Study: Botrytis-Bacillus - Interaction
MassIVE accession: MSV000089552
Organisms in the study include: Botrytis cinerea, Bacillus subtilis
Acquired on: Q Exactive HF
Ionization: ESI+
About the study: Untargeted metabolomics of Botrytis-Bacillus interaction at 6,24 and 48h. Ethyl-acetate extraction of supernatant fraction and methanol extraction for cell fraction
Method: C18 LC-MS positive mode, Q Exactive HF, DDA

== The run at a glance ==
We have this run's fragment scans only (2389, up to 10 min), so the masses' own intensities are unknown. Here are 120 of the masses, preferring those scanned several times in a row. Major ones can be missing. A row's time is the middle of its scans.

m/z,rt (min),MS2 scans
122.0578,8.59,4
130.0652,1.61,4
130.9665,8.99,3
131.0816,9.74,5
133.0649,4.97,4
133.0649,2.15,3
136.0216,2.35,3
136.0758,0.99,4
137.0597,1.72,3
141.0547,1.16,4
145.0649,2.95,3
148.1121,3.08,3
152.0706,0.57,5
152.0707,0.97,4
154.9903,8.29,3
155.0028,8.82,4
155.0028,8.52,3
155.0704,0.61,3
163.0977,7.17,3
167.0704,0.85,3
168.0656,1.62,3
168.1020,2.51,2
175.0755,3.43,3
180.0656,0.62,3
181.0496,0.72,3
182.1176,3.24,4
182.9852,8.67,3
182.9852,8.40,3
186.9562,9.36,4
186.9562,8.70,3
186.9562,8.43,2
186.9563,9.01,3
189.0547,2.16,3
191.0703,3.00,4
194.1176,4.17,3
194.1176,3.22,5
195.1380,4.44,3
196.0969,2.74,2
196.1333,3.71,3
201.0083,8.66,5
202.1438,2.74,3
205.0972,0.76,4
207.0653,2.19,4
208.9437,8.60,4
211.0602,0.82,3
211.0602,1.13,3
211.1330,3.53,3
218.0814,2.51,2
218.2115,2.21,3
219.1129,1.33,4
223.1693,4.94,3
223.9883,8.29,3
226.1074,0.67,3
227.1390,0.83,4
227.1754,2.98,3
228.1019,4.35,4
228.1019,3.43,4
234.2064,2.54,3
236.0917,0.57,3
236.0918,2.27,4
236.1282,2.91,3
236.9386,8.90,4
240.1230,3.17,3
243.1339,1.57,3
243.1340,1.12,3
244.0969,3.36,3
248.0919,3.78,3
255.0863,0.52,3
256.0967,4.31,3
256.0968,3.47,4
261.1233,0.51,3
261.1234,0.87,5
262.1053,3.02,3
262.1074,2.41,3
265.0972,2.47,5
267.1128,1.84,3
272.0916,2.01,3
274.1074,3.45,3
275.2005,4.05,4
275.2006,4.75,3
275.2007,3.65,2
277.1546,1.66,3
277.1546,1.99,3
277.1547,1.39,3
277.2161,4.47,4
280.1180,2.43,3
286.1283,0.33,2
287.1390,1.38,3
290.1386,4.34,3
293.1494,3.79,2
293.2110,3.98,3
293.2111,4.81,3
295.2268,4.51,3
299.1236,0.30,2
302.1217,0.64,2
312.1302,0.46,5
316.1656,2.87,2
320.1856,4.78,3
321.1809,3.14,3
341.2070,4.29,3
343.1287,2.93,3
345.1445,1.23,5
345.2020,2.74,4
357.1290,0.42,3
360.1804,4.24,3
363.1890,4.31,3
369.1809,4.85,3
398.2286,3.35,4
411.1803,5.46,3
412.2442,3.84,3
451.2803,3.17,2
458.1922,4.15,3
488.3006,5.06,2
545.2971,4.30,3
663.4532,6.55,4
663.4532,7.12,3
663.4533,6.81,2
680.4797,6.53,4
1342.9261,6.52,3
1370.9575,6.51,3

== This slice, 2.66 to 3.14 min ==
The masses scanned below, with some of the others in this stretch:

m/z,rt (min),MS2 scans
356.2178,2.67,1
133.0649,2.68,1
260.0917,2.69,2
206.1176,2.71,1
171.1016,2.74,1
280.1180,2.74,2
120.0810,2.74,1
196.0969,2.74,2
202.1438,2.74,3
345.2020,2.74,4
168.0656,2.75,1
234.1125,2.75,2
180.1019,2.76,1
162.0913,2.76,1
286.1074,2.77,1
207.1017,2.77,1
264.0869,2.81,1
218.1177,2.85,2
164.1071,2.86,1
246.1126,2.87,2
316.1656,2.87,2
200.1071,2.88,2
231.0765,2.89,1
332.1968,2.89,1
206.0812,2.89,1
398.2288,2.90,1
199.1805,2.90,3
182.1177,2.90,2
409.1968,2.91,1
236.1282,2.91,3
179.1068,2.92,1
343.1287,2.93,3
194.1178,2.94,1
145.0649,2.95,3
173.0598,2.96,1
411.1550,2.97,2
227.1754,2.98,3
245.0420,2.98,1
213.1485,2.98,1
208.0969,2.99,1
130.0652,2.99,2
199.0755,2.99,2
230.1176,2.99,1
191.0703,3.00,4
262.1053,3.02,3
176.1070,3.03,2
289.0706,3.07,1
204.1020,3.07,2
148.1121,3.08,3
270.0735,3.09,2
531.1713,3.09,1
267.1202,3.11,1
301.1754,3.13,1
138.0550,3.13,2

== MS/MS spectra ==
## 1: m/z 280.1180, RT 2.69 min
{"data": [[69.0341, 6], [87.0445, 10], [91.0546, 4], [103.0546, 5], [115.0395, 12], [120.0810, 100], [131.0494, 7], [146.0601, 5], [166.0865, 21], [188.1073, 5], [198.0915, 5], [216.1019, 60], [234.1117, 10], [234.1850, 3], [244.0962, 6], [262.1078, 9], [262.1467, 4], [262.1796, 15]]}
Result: Likely formula C14H17NO5 ([M+H]+, ion C14H18NO5+). Estimated probability 0.96. Class: Carboxylic acids and derivatives.
Possible structures for C14H17NO5 [M+H]+ (probability): 5-[[(1S)-1-carboxy-2-phenylethyl]amino]-5-oxopentanoic acid, O=C(O)CCCC(=O)NC(Cc1ccccc1)C(=O)O (0.14); CC(CC(=O)NC(Cc1ccccc1)C(=O)O)C(=O)O (in silico) (0.04); CC(CC(=O)O)C(=O)NC(Cc1ccccc1)C(=O)O (in silico) (0.04); not listed (0.78)
Annotated peaks: m/z 262.1078 C14H16NO4+ loss of H2O; m/z 216.1019 C13H14NO2+ loss of CH2O2 + H2O; m/z 198.0915 C13H12NO+; m/z 188.1073 C12H14NO+ loss of C2H4O4; m/z 166.0865 C9H12NO2+; m/z 146.0601 C9H8NO+; m/z 131.0494 C9H7O+; m/z 120.0810 C8H10N+; m/z 115.0395 C5H7O3+; m/z 103.0546 C8H7+; m/z 91.0546 C7H7+; m/z 87.0445 C4H7O2+; m/z 69.0341 C4H5O+

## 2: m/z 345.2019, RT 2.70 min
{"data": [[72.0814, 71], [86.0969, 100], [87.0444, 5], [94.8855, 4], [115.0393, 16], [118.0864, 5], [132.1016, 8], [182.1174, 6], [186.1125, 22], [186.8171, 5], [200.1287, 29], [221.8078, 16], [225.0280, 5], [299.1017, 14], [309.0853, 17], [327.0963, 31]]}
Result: Likely formula C16H28N2O6 ([M+H]+, ion C16H29N2O6+). Estimated probability 0.99. Class: Carboxylic acids and derivatives.
Annotated peaks: m/z 200.1287 C10H18NO3+; m/z 186.1125 C9H16NO3+; m/z 182.1174 C10H16NO2+; m/z 132.1016 C6H14NO2+; m/z 118.0864 C5H12NO2+; m/z 115.0393 C5H7O3+; m/z 87.0444 C4H7O2+; m/z 86.0969 C5H12N+; m/z 72.0814 C4H10N+

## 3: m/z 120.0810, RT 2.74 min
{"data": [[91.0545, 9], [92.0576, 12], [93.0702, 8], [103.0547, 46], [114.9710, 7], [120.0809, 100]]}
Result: The ion is C8H10N+. May be an in-source fragment. Estimated probability 1.00.
Annotated peaks: m/z 120.0809 C8H10N+ (precursor); m/z 103.0547 C8H7+ loss of NH3; m/z 93.0702 C7H9+ loss of HCN; m/z 91.0545 C7H7+ loss of CH3N

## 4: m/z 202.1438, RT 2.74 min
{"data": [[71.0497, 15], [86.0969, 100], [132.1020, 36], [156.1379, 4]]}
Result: Likely formula C10H19NO3 ([M+H]+, ion C10H20NO3+). Estimated probability 0.99. Class: Carboxylic acids and derivatives.
Annotated peaks: m/z 132.1020 C6H14NO2+ loss of C4H6O; m/z 86.0969 C5H12N+; m/z 71.0497 C4H7O+

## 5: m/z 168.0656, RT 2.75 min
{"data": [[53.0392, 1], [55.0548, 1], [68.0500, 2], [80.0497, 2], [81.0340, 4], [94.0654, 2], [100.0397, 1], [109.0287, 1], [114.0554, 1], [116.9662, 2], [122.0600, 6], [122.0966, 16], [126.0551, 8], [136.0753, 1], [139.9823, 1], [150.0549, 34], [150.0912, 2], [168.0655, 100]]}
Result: Likely formula C8H9NO3 ([M+H]+, ion C8H10NO3+). Estimated probability 0.97.
Annotated peaks: m/z 168.0655 C8H10NO3+ (precursor); m/z 150.0549 C8H8NO2+ loss of H2O; m/z 126.0551 C6H8NO2+ loss of C2H2O; m/z 122.0600 C7H8NO+ loss of CH2O2; m/z 94.0654 C6H8N+ loss of C2H2O3; m/z 81.0340 C5H5O+ loss of C3H5NO2; m/z 80.0497 C5H6N+ loss of C3H4O3; m/z 68.0500 C4H6N+

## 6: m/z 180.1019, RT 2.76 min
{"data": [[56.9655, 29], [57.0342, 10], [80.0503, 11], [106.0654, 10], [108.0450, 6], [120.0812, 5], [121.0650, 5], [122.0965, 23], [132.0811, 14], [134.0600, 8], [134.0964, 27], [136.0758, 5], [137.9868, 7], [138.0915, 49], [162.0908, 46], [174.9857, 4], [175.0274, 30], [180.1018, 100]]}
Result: Likely formula C10H13NO2 ([M+H]+, ion C10H14NO2+). Estimated probability 0.97.
Annotated peaks: m/z 180.1018 C10H14NO2+ (precursor); m/z 162.0908 C10H12NO+ loss of H2O; m/z 138.0915 C8H12NO+ loss of C2H2O; m/z 136.0758 C8H10NO+ loss of C2H4O; m/z 134.0964 C9H12N+ loss of CH2O2; m/z 134.0600 C8H8NO+ loss of C2H6O; m/z 132.0811 C9H10N+ loss of CH4O2; m/z 122.0965 C8H12N+ loss of C2H2O2; m/z 121.0650 C8H9O+ loss of C2H5NO; m/z 120.0812 C8H10N+ loss of C2H4O2; m/z 108.0450 C6H6NO+ loss of C4H8O; m/z 106.0654 C7H8N+ loss of C3H6O2; m/z 80.0503 C5H6N+; m/z 57.0342 C3H5O+

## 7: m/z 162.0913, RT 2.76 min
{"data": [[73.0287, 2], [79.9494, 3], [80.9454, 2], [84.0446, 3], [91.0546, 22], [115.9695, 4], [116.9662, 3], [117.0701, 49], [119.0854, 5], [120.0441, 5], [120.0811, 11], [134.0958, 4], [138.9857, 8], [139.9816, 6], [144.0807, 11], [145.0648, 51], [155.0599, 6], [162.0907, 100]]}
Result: The ion is C10H12NO+. Estimated probability 0.99.
Annotated peaks: m/z 162.0907 C10H12NO+ (precursor); m/z 145.0648 C10H9O+ loss of NH3; m/z 144.0807 C10H10N+ loss of H2O; m/z 134.0958 C9H12N+ loss of CO; m/z 120.0811 C8H10N+ loss of C2H2O; m/z 120.0441 C7H6NO+ loss of C3H6; m/z 119.0854 C9H11+ loss of HNCO; m/z 117.0701 C9H9+ loss of CH3NO; m/z 91.0546 C7H7+ loss of C3H5NO; m/z 84.0446 C4H6NO+ loss of C6H6

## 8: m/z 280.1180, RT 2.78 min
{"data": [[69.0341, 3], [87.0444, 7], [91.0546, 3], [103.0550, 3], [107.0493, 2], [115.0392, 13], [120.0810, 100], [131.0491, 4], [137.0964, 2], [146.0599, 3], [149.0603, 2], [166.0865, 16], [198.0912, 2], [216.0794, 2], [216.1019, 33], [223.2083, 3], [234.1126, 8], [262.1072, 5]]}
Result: Level 3: related to the [M+H]+ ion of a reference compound, CCC(=O)NC(Cc1ccccc1)C(=O)O, with +C2H2O2 (+58.0055 Da). Formula C14H17NO5, [M+H]+. Treat the relationship as a lead only.
Annotated peaks: m/z 234.1126 C13H16NO3+ loss of CH2O2; m/z 166.0865 C9H12NO2+; m/z 149.0603 C9H9O2+; m/z 131.0491 C9H7O+; m/z 120.0810 C8H10N+; m/z 115.0392 C5H7O3+; m/z 107.0493 C7H7O+; m/z 103.0550 C8H7+

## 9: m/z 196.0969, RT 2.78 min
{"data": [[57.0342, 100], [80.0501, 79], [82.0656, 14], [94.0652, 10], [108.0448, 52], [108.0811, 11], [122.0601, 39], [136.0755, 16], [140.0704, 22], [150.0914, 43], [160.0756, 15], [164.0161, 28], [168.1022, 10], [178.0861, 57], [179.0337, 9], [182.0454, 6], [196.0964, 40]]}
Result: Likely formula C10H13NO3 ([M+H]+, ion C10H14NO3+). Estimated probability 0.93.
Possible structures for C10H13NO3 [M+H]+ (probability): 3-(3-propanoylpyrrol-1-yl)propanoic acid, CCC(=O)c1ccn(CCC(=O)O)c1 (0.19); 3-(4-ethyl-5-formyl-1H-pyrrol-3-yl)propanoic acid, CCc1c(CCC(=O)O)c[nH]c1C=O (0.04); not listed (0.77)
Annotated peaks: m/z 196.0964 C10H14NO3+ (precursor); m/z 178.0861 C10H12NO2+ loss of H2O; m/z 168.1022 C9H14NO2+ loss of CO; m/z 160.0756 C10H10NO+ loss of 2 H2O; m/z 150.0914 C9H12NO+ loss of CH2O2; m/z 140.0704 C7H10NO2+ loss of C3H4O; m/z 136.0755 C8H10NO+ loss of C2H4O2; m/z 122.0601 C7H8NO+ loss of C3H6O2; m/z 108.0811 C7H10N+ loss of C3H4O3; m/z 108.0448 C6H6NO+ loss of C4H8O2; m/z 94.0652 C6H8N+; m/z 82.0656 C5H8N+; m/z 80.0501 C5H6N+; m/z 57.0342 C3H5O+

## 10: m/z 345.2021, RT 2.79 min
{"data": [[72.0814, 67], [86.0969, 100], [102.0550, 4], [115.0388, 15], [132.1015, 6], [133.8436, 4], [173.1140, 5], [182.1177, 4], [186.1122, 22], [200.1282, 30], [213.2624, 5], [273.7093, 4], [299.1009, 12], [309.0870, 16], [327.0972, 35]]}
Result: Likely formula C16H28N2O6 ([M+H]+, ion C16H29N2O6+). Estimated probability 0.99. Class: Carboxylic acids and derivatives.
Annotated peaks: m/z 200.1282 C10H18NO3+; m/z 186.1122 C9H16NO3+; m/z 182.1177 C10H16NO2+; m/z 132.1015 C6H14NO2+; m/z 115.0388 C5H7O3+; m/z 102.0550 C4H8NO2+; m/z 86.0969 C5H12N+; m/z 72.0814 C4H10N+

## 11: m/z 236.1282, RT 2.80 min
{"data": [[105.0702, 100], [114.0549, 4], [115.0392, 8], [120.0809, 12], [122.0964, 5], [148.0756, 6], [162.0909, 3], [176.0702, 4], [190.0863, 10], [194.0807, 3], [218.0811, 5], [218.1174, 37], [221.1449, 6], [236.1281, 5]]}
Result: Likely formula C13H17NO3 ([M+H]+, ion C13H18NO3+). Estimated probability 0.98.
Annotated peaks: m/z 236.1281 C13H18NO3+ (precursor); m/z 218.1174 C13H16NO2+ loss of H2O; m/z 190.0863 C11H12NO2+ loss of C2H6O; m/z 148.0756 C9H10NO+ loss of C4H8O2; m/z 122.0964 C8H12N+; m/z 120.0809 C8H10N+; m/z 115.0392 C5H7O3+; m/z 105.0702 C8H9+

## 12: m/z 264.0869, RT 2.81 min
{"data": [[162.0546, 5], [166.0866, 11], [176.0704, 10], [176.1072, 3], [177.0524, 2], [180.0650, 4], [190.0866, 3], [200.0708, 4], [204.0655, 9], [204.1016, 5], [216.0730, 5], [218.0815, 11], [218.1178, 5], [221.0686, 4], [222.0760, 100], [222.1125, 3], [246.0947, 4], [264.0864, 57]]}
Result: Likely formula C13H13NO5 ([M+H]+, ion C13H14NO5+). Estimated probability 0.86.
Annotated peaks: m/z 264.0864 C13H14NO5+ (precursor); m/z 222.0760 C11H12NO4+ loss of C2H2O; m/z 218.0815 C12H12NO3+ loss of CH2O2; m/z 204.0655 C11H10NO3+ loss of C2H4O2; m/z 180.0650 C9H10NO3+ loss of C4H4O2; m/z 176.0704 C10H10NO2+ loss of C3H4O3; m/z 166.0866 C9H12NO2+ loss of C4H2O3; m/z 162.0546 C9H8NO2+

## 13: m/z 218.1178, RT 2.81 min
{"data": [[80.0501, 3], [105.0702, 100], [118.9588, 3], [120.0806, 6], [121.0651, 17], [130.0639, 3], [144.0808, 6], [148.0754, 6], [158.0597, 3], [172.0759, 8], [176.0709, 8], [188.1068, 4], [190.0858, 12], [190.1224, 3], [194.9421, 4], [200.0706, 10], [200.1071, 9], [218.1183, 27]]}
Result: The ion is C13H16NO2+. Estimated probability 1.00.
Annotated peaks: m/z 218.1183 C13H16NO2+ (precursor); m/z 200.1071 C13H14NO+ loss of H2O; m/z 190.0858 C11H12NO2+ loss of C2H4; m/z 188.1068 C12H14NO+ loss of CH2O; m/z 176.0709 C10H10NO2+ loss of C3H6; m/z 172.0759 C11H10NO+ loss of C2H6O; m/z 148.0754 C9H10NO+ loss of C4H6O; m/z 144.0808 C10H10N+ loss of C3H6O2; m/z 121.0651 C8H9O+ loss of C5H7NO; m/z 120.0806 C8H10N+ loss of C5H6O2; m/z 105.0702 C8H9+

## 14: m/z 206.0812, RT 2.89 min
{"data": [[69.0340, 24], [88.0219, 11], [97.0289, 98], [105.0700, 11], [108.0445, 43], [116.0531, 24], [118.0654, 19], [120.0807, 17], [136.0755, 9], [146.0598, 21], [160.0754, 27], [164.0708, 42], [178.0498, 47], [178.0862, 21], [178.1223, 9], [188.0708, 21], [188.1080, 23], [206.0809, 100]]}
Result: The ion is C11H12NO3+. Estimated probability 0.99.
Possible structures for C11H11NO3 [M+H]+ (probability): N-(4-hydroxyphenyl)-4-oxopent-2-enamide, CC(=O)C=CC(=O)Nc1ccc(O)cc1 (0.35); not listed (0.65)
Annotated peaks: m/z 206.0809 C11H12NO3+ (precursor); m/z 188.0708 C11H10NO2+ loss of H2O; m/z 178.0862 C10H12NO2+ loss of CO; m/z 178.0498 C9H8NO3+ loss of C2H4; m/z 164.0708 C9H10NO2+ loss of C2H2O; m/z 160.0754 C10H10NO+ loss of CH2O2; m/z 146.0598 C9H8NO+ loss of C2H4O2; m/z 136.0755 C8H10NO+ loss of C3H2O2; m/z 120.0807 C8H10N+ loss of C3H2O3; m/z 118.0654 C8H8N+ loss of C3H4O3; m/z 108.0445 C6H6NO+ loss of C5H6O2; m/z 105.0700 C8H9+; m/z 97.0289 C5H5O2+; m/z 69.0340 C4H5O+

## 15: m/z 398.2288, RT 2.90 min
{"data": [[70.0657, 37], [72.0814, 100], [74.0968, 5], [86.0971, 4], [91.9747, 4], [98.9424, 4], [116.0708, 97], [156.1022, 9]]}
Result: Likely formula C19H31N3O6 ([M+H]+, ion C19H32N3O6+). Estimated probability 0.99. Class: Carboxylic acids and derivatives.
Annotated peaks: m/z 156.1022 C8H14NO2+; m/z 116.0708 C5H10NO2+; m/z 86.0971 C5H12N+; m/z 74.0968 C4H12N+; m/z 72.0814 C4H10N+; m/z 70.0657 C4H8N+

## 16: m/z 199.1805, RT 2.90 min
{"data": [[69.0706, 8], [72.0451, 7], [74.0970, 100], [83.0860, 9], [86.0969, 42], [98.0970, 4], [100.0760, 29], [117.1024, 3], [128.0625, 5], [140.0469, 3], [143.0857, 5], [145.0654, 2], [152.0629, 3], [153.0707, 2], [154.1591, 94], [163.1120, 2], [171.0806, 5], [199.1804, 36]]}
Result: The ion is C11H23N2O+. May be an in-source fragment. Estimated probability 0.98.
Annotated peaks: m/z 199.1804 C11H23N2O+ (precursor); m/z 154.1591 C10H20N+ loss of CH3NO; m/z 100.0760 C5H10NO+ loss of C6H13N; m/z 86.0969 C5H12N+; m/z 83.0860 C6H11+; m/z 74.0970 C4H12N+; m/z 72.0451 C3H6NO+; m/z 69.0706 C5H9+

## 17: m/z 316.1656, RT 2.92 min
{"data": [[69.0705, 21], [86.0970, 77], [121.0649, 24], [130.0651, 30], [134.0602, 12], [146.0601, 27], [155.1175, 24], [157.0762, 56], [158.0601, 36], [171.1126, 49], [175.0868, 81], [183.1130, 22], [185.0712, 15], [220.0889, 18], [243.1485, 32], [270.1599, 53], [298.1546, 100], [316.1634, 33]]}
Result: [M+H]+ of C17H21N3O3; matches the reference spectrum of N1c2ccccc2C2(O)CC3C(=O)NC(CC(C)C)C(=O)N3C12. Stereochemistry is not determined.
Annotated peaks: m/z 316.1634 C17H22N3O3+ (precursor); m/z 270.1599 C16H20N3O+ loss of CH2O2; m/z 185.0712 C11H9N2O+; m/z 183.1130 C9H15N2O2+; m/z 175.0868 C10H11N2O+; m/z 171.1126 C8H15N2O2+; m/z 158.0601 C10H8NO+; m/z 157.0762 C10H9N2+; m/z 155.1175 C8H15N2O+; m/z 146.0601 C9H8NO+; m/z 134.0602 C8H8NO+; m/z 130.0651 C9H8N+; m/z 86.0970 C5H12N+

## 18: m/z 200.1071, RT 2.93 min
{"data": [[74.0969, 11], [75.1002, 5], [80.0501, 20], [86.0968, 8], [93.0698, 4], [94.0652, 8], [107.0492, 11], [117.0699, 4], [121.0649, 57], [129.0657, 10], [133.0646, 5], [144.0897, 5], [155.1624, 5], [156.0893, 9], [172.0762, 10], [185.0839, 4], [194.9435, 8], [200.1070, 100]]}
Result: The ion is C13H14NO+. Estimated probability 0.98.
Annotated peaks: m/z 200.1070 C13H14NO+ (precursor); m/z 172.0762 C11H10NO+ loss of C2H4; m/z 133.0646 C9H9O+ loss of C4H5N; m/z 121.0649 C8H9O+ loss of C5H5N; m/z 117.0699 C9H9+ loss of C4H5NO; m/z 107.0492 C7H7O+ loss of C6H7N; m/z 94.0652 C6H8N+; m/z 93.0698 C7H9+; m/z 80.0501 C5H6N+

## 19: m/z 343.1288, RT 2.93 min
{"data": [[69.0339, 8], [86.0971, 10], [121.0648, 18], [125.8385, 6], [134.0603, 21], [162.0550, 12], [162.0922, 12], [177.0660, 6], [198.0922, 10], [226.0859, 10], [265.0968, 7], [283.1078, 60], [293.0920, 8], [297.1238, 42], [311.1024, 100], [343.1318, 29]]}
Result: Likely formula C18H18N2O5 ([M+H]+, ion C18H19N2O5+). Estimated probability 0.87.
Annotated peaks: m/z 343.1318 C18H19N2O5+ (precursor); m/z 311.1024 C17H15N2O4+ loss of CH4O; m/z 297.1238 C17H17N2O3+ loss of CH2O2; m/z 293.0920 C17H13N2O3+; m/z 283.1078 C16H15N2O3+ loss of C2H4O2; m/z 265.0968 C16H13N2O2+ loss of C2H6O3; m/z 226.0859 C14H12NO2+; m/z 198.0922 C13H12NO+; m/z 177.0660 C9H9N2O2+; m/z 162.0922 C10H12NO+; m/z 162.0550 C9H8NO2+; m/z 134.0603 C8H8NO+; m/z 121.0648 C8H9O+; m/z 86.0971 C5H12N+; m/z 69.0339 C4H5O+

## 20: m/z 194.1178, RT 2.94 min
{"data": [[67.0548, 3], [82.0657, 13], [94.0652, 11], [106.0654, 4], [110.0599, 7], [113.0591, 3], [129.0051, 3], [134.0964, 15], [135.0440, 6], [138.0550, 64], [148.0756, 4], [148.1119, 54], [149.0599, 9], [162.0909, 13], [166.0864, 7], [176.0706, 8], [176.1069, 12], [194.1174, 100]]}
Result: Likely formula C11H15NO2 ([M+H]+, ion C11H16NO2+). Estimated probability 0.91.
Annotated peaks: m/z 194.1174 C11H16NO2+ (precursor); m/z 176.1069 C11H14NO+ loss of H2O; m/z 166.0864 C9H12NO2+ loss of C2H4; m/z 162.0909 C10H12NO+ loss of CH4O; m/z 149.0599 C9H9O2+ loss of C2H7N; m/z 148.1119 C10H14N+ loss of CH2O2; m/z 148.0756 C9H10NO+ loss of C2H6O; m/z 138.0550 C7H8NO2+ loss of C4H8; m/z 135.0440 C8H7O2+ loss of C3H9N; m/z 134.0964 C9H12N+ loss of C2H4O2; m/z 113.0591 C6H9O2+ loss of C5H7N; m/z 110.0599 C6H8NO+ loss of C5H8O; m/z 106.0654 C7H8N+ loss of C4H8O2; m/z 94.0652 C6H8N+; m/z 82.0657 C5H8N+; m/z 67.0548 C5H7+

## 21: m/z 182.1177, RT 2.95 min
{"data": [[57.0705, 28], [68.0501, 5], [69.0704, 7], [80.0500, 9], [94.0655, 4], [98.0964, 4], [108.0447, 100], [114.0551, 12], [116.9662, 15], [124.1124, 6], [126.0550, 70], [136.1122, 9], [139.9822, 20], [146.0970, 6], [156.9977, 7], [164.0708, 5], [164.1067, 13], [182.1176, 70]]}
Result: The ion is C10H16NO2+. Estimated probability 0.99.
Annotated peaks: m/z 182.1176 C10H16NO2+ (precursor); m/z 164.1067 C10H14NO+ loss of H2O; m/z 146.0970 C10H12N+ loss of 2 H2O; m/z 136.1122 C9H14N+ loss of CH2O2; m/z 126.0550 C6H8NO2+ loss of C4H8; m/z 124.1124 C8H14N+ loss of C2H2O2; m/z 114.0551 C5H8NO2+ loss of C5H8; m/z 108.0447 C6H6NO+ loss of C4H10O; m/z 80.0500 C5H6N+; m/z 69.0704 C5H9+; m/z 68.0501 C4H6N+; m/z 57.0705 C4H9+

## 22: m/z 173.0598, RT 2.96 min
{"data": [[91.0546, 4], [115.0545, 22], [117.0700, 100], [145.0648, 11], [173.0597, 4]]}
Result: The ion is C11H9O2+. Estimated probability 1.00.
Annotated peaks: m/z 173.0597 C11H9O2+ (precursor); m/z 145.0648 C10H9O+ loss of CO; m/z 117.0700 C9H9+ loss of C2O2; m/z 115.0545 C9H7+ loss of C2H2O2; m/z 91.0546 C7H7+ loss of C4H2O2

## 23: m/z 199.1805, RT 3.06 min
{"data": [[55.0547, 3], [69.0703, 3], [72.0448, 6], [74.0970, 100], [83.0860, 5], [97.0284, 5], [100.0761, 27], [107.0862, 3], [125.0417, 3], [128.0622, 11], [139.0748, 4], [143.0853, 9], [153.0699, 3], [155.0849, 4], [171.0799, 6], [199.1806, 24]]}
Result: The ion is C11H23N2O+. Estimated probability 0.98. Class: Organic carbonic acids and derivatives. May be an in-source fragment.
Annotated peaks: m/z 199.1806 C11H23N2O+ (precursor); m/z 100.0761 C5H10NO+ loss of C6H13N; m/z 83.0860 C6H11+; m/z 74.0970 C4H12N+; m/z 72.0448 C3H6NO+

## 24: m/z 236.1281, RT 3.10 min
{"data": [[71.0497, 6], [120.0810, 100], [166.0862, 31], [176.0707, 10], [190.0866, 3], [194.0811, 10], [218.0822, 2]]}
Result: Neutral formula C13H17NO3 ([M+H]+); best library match Phe-C4:0, SMILES CCCC(=O)NC(Cc1ccccc1)C(=O)O.
Annotated peaks: m/z 166.0862 C9H12NO2+ (*NC(Cc1ccccc1)C(=O)O); m/z 120.0810 C8H10N+ phenylalanine immonium; m/z 71.0497 C4H7O+ (*C(=O)CCC)

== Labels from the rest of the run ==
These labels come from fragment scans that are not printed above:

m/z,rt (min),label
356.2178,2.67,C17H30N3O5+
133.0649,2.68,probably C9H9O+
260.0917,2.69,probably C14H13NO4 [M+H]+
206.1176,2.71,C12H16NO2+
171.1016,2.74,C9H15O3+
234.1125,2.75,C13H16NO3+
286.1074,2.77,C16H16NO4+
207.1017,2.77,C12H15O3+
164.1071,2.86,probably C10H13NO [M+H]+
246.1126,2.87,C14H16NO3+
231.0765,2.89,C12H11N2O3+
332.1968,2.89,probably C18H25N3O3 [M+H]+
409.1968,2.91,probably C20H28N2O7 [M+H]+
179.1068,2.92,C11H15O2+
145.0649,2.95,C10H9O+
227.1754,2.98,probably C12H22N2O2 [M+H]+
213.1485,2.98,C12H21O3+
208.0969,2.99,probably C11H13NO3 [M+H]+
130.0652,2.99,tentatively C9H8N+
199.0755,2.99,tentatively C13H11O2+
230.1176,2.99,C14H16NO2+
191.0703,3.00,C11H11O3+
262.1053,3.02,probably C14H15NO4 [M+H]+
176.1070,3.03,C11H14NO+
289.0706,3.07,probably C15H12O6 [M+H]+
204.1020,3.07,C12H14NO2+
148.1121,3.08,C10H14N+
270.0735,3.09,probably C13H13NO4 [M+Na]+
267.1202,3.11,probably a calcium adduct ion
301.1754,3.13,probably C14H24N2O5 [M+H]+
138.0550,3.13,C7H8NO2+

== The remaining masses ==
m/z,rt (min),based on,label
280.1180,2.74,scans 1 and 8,probably C14H17NO5 [M+H]+
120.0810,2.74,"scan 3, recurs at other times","C8H10N+ (perhaps background, or a peak's tail)"
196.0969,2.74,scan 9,probably C10H13NO3 [M+H]+
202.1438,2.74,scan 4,probably C10H19NO3 [M+H]+
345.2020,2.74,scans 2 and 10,probably C16H28N2O6 [M+H]+
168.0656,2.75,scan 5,probably C8H9NO3 [M+H]+
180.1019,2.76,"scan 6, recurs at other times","probably C10H13NO2 [M+H]+ (perhaps background, or a peak's tail)"
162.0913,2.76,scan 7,C10H12NO+
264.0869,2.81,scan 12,probably C13H13NO5 [M+H]+
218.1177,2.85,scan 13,C13H16NO2+
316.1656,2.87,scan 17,"putatively CC(C)CC1NC(=O)C2CC3(O)c4ccccc4NC3N2C1=O or an isomer, C17H21N3O3 [M+H]+"
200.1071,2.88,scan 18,C13H14NO+
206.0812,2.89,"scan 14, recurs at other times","C11H12NO3+ (perhaps background, or a peak's tail)"
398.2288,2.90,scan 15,probably C19H31N3O6 [M+H]+
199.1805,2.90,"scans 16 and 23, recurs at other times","C11H23N2O+ (perhaps background, or a peak's tail)"
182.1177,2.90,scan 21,C10H16NO2+
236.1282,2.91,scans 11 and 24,"putatively Phe-C4:0, C13H17NO3 [M+H]+"
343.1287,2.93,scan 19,probably C18H18N2O5 [M+H]+
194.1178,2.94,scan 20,probably C11H15NO2 [M+H]+
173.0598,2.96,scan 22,C11H9O2+
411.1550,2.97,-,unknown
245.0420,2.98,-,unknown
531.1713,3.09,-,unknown